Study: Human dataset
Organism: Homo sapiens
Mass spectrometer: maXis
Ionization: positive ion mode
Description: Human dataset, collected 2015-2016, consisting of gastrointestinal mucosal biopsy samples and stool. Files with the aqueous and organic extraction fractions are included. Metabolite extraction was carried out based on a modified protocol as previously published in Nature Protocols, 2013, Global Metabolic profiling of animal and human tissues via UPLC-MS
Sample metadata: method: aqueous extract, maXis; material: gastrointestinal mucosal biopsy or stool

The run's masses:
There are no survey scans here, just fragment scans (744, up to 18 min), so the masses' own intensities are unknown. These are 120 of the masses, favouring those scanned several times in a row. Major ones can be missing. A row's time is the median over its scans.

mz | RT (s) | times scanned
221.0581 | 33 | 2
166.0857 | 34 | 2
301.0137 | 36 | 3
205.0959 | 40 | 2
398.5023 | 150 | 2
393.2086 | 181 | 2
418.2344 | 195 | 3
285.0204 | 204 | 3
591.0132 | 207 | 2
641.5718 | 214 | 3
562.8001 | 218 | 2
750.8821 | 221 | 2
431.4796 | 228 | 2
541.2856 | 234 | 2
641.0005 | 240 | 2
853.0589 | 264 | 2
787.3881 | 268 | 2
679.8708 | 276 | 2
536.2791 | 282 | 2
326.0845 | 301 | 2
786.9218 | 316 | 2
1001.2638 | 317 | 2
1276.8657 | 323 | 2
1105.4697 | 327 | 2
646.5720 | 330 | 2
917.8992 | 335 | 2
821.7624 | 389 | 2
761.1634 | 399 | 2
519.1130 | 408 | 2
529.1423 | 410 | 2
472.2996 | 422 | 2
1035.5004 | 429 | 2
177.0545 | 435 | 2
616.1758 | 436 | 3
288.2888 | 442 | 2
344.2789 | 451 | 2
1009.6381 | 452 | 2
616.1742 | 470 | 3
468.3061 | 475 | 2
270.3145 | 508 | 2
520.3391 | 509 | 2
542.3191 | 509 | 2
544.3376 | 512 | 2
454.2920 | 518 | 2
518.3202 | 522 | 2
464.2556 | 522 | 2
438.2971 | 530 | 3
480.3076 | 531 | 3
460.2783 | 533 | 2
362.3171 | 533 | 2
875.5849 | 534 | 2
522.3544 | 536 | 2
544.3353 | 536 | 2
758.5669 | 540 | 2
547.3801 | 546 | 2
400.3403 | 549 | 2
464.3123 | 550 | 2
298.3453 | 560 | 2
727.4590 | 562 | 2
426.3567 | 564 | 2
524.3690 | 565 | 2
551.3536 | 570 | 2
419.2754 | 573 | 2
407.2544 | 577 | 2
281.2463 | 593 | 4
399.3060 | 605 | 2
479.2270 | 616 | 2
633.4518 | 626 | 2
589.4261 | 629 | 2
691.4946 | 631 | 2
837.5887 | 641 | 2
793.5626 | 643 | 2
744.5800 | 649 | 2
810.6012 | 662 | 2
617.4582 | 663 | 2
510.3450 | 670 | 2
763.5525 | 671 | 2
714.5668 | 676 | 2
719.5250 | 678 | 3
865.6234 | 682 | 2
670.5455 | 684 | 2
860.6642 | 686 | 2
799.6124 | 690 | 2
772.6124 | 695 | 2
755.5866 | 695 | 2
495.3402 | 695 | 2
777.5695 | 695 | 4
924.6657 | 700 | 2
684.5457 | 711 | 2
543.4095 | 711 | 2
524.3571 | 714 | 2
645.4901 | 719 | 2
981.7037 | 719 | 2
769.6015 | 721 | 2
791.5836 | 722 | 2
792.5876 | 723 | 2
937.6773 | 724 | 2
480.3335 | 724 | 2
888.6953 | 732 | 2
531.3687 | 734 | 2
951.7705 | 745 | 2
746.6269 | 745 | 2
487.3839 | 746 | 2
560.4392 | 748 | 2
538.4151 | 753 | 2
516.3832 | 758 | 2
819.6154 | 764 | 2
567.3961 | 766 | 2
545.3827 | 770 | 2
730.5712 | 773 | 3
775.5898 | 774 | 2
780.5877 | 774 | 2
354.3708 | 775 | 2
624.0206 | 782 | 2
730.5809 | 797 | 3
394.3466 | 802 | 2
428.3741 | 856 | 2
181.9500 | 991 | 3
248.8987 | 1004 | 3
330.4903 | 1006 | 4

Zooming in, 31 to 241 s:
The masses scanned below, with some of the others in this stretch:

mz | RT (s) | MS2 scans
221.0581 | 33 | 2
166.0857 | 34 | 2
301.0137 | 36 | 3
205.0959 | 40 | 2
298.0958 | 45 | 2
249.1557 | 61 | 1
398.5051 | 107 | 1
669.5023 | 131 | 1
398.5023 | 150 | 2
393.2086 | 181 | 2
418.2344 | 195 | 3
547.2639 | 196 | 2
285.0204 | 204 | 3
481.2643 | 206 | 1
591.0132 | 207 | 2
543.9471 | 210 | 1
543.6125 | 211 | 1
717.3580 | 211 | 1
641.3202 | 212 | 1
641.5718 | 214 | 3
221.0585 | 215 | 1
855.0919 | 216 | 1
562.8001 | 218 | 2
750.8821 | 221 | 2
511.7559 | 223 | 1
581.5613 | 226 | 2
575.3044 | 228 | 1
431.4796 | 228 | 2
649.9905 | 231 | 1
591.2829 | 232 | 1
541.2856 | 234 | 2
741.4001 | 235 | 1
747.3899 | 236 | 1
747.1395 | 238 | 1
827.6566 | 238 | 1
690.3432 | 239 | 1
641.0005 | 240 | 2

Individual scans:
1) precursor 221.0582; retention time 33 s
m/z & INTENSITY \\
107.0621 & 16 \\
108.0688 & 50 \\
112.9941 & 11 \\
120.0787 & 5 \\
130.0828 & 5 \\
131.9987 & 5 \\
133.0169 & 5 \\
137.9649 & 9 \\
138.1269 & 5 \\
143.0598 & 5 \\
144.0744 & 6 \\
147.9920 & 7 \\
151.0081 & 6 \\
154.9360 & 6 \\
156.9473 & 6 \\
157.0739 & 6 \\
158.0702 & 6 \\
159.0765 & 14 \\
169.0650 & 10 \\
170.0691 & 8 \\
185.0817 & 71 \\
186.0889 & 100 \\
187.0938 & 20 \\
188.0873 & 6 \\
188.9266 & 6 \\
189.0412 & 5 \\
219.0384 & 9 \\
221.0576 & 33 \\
Ion C10H10ClN4+, likely [M+H]+ of C10H9ClN4; structure open.
Assigned peaks: 221.0576 = C10H10ClN4+ precursor; 185.0817 = C10H9N4+ (HCl lost); 158.0702 = C9H8N3+ (CH2ClN lost); 143.0598 = C9H7N2+ (CH3ClN2 lost)

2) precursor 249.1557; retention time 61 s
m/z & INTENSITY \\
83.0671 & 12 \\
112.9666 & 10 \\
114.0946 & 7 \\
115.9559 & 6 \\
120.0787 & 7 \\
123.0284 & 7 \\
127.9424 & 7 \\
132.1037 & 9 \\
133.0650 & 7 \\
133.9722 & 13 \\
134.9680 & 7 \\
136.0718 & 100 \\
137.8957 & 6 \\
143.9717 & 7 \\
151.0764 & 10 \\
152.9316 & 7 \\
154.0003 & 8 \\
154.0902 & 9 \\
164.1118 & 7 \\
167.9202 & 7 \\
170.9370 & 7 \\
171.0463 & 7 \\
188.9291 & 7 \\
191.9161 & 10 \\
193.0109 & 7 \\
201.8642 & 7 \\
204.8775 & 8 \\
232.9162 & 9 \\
Best ion formula, uncertain: C12H22N2NaO2+. This scan alone may not settle the call.

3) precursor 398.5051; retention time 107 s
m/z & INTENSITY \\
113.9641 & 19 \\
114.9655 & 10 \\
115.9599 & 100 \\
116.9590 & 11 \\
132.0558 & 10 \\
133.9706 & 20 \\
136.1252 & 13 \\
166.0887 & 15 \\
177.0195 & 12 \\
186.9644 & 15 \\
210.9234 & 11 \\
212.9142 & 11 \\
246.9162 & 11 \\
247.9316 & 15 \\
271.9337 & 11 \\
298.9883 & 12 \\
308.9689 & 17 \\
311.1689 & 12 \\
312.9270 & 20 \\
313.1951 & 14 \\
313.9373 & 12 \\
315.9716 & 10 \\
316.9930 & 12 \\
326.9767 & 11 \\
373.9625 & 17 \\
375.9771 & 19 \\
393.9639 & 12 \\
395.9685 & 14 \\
Reads as inorganic or metal-containing ion. This scan alone may not settle the call.

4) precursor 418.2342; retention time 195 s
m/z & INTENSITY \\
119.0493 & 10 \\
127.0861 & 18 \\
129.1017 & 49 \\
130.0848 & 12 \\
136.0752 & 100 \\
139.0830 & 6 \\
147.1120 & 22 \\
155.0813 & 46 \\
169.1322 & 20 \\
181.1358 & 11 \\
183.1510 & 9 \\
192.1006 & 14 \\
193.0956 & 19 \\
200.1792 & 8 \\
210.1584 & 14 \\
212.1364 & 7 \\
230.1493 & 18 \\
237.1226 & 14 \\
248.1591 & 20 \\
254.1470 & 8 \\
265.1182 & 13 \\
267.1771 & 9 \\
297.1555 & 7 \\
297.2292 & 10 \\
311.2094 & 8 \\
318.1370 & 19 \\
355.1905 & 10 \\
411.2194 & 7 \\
Small ions: 147.1120 C6H15N2O2+. No confident formula. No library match.

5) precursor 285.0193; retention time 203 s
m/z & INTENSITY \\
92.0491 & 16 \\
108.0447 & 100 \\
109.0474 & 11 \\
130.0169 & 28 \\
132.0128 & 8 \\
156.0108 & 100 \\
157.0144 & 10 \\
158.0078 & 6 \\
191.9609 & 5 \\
[M+H]+ of C10H9ClN4O2S, probably Sulfachloropyridazine, Nc1ccc(S(=O)(=O)Nc2ccc(Cl)nn2)cc1. Class: Benzene and substituted derivatives.
Assigned peaks: 156.0108 = C6H6NO2S+ from *S(=O)(=O)c1ccc(N)cc1; 130.0169 = C4H5ClN3+ from *Nc1ccc(Cl)nn1; 108.0447 = C6H6NO+ (C4H4ClN3OS lost); 92.0491 = C6H6N+ from *c1ccc(N)cc1
Candidates for C10H9ClN4O2S [M+H]+, with the chance of each: 0.76 Sulfachloropyridazine, Nc1ccc(S(=O)(=O)Nc2ccc(Cl)nn2)cc1; 0.04 Sulfaclozine, Nc1ccc(S(=O)(=O)Nc2cncc(Cl)n2)cc1; 0.20 other

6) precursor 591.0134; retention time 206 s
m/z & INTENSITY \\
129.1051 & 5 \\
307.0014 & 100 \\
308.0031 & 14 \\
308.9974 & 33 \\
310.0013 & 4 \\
Comes out with scan 5, and together they fit one molecule, C10H9ClN4O2S, as [M+H]+ there and [2M+Na]+ here. That would make the ion C20H18Cl2N8NaO4S2+.

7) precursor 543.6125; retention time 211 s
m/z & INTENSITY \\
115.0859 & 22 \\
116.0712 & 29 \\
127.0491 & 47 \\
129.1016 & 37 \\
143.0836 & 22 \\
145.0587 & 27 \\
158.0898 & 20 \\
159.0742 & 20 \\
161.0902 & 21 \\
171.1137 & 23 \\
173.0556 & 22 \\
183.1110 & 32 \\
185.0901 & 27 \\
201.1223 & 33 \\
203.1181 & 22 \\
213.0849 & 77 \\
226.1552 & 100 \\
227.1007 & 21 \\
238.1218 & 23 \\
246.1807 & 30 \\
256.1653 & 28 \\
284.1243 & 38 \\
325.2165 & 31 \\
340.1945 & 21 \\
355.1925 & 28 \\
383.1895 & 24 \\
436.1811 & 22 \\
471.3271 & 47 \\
Small ions: 116.0712 C5H10NO2+, 115.0859 C5H11N2O+. No confident formula. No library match.

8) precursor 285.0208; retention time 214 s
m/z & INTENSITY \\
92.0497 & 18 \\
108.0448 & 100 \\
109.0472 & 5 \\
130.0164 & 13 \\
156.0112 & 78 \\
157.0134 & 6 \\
[M+H]+ of C10H9ClN4O2S, probably Sulfachloropyridazine, Nc1ccc(S(=O)(=O)Nc2ccc(Cl)nn2)cc1. Class: Benzene and substituted derivatives.
Assigned peaks: 156.0112 = C6H6NO2S+ from *S(=O)(=O)c1ccc(N)cc1; 130.0164 = C4H5ClN3+ from *Nc1ccc(Cl)nn1; 108.0448 = C6H6NO+ (C4H4ClN3OS lost); 92.0497 = C6H6N+ from *c1ccc(N)cc1
Candidates for C10H9ClN4O2S [M+H]+, with the chance of each: 0.78 Sulfachloropyridazine, Nc1ccc(S(=O)(=O)Nc2ccc(Cl)nn2)cc1; 0.04 Sulfaclozine, Nc1ccc(S(=O)(=O)Nc2cncc(Cl)n2)cc1; 0.18 other

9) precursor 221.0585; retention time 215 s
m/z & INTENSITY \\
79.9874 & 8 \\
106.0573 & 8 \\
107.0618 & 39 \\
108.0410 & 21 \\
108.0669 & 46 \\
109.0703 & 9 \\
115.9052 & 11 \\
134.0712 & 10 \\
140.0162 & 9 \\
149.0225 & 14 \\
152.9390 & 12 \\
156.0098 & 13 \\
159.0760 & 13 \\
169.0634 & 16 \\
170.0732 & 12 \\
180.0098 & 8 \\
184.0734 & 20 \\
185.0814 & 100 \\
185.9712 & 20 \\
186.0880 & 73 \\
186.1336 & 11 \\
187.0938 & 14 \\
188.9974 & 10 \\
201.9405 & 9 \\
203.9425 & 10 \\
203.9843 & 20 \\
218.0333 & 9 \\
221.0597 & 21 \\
Best ion formula, uncertain: C10H10ClN4+.

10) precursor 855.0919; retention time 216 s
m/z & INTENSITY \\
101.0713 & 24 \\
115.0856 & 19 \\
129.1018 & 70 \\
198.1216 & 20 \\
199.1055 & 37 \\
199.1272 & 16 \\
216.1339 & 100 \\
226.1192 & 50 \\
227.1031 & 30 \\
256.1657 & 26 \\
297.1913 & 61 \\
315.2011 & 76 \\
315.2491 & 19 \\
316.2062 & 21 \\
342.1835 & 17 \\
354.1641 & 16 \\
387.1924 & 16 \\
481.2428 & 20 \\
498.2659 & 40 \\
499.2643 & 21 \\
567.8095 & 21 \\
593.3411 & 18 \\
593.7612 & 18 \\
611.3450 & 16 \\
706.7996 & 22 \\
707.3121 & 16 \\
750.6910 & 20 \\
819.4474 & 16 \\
Small ions: 115.0856 C5H11N2O+, 101.0713 C4H9N2O+. No confident formula. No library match.

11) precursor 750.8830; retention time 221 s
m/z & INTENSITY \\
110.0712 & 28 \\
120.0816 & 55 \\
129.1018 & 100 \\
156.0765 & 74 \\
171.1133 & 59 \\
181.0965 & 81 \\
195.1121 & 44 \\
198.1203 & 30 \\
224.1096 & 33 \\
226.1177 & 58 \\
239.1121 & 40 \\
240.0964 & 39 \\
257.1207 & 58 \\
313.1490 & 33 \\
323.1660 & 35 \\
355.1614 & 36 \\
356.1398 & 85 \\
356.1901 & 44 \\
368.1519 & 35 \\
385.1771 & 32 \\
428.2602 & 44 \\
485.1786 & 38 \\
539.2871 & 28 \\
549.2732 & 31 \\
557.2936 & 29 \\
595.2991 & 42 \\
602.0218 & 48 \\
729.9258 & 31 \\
Small ions: 120.0816 C8H10N+. Often a marker: 120.0816 (phenylalanine immonium); isomers are possible. No confident formula. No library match.

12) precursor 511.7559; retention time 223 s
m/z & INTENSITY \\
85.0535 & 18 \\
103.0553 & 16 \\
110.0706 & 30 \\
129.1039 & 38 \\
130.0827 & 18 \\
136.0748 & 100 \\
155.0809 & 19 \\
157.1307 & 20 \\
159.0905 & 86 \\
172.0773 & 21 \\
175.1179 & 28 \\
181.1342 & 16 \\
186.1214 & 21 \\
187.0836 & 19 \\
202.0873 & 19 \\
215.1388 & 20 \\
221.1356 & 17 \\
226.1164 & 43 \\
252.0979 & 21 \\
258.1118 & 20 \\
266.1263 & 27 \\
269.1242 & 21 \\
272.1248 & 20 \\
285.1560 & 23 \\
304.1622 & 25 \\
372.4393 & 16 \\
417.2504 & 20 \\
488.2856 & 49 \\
Small ions: 103.0553 C8H7+. No confident formula. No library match.

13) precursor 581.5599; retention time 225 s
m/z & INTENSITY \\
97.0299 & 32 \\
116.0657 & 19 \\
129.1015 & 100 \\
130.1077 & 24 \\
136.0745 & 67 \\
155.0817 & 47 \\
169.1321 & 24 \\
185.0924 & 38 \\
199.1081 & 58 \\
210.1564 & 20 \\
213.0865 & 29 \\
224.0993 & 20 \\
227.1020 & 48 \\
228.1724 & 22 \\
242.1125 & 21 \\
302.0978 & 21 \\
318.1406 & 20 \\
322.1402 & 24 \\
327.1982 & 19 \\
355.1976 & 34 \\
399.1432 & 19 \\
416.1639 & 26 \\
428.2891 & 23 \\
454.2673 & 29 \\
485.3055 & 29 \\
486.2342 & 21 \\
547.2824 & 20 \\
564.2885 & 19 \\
Ranked ion formulas (unconfirmed): C36H73N2O3+ 0.24. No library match.

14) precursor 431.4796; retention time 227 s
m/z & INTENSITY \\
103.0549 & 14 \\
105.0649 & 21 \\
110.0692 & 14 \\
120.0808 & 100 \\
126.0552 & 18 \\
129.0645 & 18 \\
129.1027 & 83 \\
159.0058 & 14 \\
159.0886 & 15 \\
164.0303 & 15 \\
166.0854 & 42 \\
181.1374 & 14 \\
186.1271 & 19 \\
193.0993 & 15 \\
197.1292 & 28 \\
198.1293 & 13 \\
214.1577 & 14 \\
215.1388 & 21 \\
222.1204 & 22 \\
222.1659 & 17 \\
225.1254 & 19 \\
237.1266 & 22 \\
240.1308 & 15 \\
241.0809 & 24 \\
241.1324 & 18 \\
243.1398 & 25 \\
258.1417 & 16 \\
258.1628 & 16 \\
Small ions: 120.0808 C8H10N+, 105.0649 C3H9N2O2+, 103.0549 C8H7+. Often a marker: 120.0808 (phenylalanine immonium); isomers are possible. No confident formula. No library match.

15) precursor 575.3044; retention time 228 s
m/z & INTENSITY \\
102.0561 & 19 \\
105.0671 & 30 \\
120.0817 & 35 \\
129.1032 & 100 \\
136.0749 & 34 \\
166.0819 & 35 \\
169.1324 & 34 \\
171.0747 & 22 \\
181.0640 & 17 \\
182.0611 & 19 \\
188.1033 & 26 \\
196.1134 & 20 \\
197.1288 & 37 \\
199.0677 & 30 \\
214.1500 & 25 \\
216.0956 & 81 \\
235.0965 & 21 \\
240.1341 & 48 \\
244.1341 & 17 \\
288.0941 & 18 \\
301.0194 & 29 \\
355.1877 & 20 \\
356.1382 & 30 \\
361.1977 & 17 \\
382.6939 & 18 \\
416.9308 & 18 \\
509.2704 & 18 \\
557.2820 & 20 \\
Small ions: 129.1032 C6H13N2O+, 120.0817 C8H10N+, 102.0561 C4H8NO2+. Often a marker: 120.0817 (phenylalanine immonium); isomers are possible. No confident formula. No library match.

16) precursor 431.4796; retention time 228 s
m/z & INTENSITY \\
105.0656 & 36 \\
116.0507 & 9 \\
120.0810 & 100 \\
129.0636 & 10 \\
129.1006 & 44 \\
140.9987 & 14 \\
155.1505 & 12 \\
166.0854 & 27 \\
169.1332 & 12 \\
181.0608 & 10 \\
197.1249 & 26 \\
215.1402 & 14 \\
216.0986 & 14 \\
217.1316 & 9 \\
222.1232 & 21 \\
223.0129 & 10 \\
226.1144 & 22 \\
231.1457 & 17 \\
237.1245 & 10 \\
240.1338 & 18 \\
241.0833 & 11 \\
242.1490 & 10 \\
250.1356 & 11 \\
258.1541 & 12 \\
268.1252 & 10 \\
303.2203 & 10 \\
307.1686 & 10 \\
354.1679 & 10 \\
Small ions: 120.0810 C8H10N+, 116.0507 C8H6N+. Often a marker: 120.0810 (phenylalanine immonium); isomers are possible. No confident formula. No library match.

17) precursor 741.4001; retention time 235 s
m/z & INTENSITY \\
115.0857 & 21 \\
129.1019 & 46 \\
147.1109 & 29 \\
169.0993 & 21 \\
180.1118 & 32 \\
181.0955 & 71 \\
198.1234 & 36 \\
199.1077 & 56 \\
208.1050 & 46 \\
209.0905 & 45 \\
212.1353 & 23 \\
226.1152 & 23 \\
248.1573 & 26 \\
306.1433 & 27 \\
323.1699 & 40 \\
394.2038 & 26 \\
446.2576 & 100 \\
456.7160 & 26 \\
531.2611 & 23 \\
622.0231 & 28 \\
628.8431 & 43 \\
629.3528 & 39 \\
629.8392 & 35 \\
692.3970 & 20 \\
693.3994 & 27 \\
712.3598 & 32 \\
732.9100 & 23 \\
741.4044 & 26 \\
Precursor loses CH4S to 693.3994. Small ions: 115.0857 C5H11N2O+. No confident formula. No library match.

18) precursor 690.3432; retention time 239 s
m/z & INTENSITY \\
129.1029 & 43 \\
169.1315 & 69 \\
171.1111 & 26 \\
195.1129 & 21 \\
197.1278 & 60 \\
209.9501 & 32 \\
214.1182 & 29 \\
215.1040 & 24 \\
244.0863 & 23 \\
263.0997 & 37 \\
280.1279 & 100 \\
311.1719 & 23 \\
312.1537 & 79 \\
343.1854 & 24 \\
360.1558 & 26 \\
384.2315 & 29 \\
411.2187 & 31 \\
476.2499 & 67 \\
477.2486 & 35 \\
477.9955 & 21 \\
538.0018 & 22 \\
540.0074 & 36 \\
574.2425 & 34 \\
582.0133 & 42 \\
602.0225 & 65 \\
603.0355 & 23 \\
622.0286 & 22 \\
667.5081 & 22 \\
Ion C32H48N7O10+, likely [M+H]+ of C32H47N7O10; structure open. Class: Carboxylic acids and derivatives. This scan alone may not settle the call.
Assigned peaks: 263.0997 = C8H15N4O6+; 244.0863 = C16H10N3+; 214.1182 = C9H16N3O3+; 197.1278 = C10H17N2O2+; 195.1129 = C10H15N2O2+; 129.1029 = C6H13N2O+
Candidates for C32H47N7O10 [M+H]+, with the chance of each: 0.15 CC(C)C(N)C(=O)NC(CC(=O)O)C(=O)N1CCCC1C(=O)NC(C(=O)NC(CC(N)=O)C(=O)NC(Cc1ccccc1)C(=O)O)C(C)C (in silico); 0.85 other

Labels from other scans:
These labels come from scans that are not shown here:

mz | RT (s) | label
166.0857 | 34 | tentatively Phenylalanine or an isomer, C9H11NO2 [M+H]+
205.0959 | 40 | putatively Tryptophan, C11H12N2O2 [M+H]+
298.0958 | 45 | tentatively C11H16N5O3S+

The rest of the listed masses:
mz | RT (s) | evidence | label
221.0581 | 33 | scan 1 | probably C10H9ClN4 [M+H]+
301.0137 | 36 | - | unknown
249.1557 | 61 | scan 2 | tentatively C12H22N2NaO2+
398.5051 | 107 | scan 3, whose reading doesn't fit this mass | unknown
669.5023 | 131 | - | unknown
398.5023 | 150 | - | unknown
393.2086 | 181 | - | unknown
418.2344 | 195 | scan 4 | unknown
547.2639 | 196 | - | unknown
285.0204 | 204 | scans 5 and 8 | likely Sulfachloropyridazine, C10H9ClN4O2S [M+H]+, often an added standard
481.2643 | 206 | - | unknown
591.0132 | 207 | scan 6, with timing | probably [2M+Na]+ of the molecule that gives 285.0204 (likely Sulfachloropyridazine), often an added standard
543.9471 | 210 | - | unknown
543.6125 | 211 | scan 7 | unknown
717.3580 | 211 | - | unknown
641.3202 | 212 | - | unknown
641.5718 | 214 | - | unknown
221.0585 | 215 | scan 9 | tentatively C10H10ClN4+
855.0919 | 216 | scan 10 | unknown
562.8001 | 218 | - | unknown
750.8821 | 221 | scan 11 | unknown
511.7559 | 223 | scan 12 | unknown
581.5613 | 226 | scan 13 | unknown
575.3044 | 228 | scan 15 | unknown
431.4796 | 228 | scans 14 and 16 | unknown
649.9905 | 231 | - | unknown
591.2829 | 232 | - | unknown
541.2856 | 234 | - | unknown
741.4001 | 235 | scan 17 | unknown
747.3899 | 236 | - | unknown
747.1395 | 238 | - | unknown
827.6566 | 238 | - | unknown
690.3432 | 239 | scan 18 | probably C32H47N7O10 [M+H]+
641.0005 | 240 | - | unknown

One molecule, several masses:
- At 204 s, 2 masses probably come from one molecule, likely Sulfachloropyridazine (C10H9ClN4O2S), often an added standard: 285.0204 [M+H]+ and 591.0132 [2M+Na]+.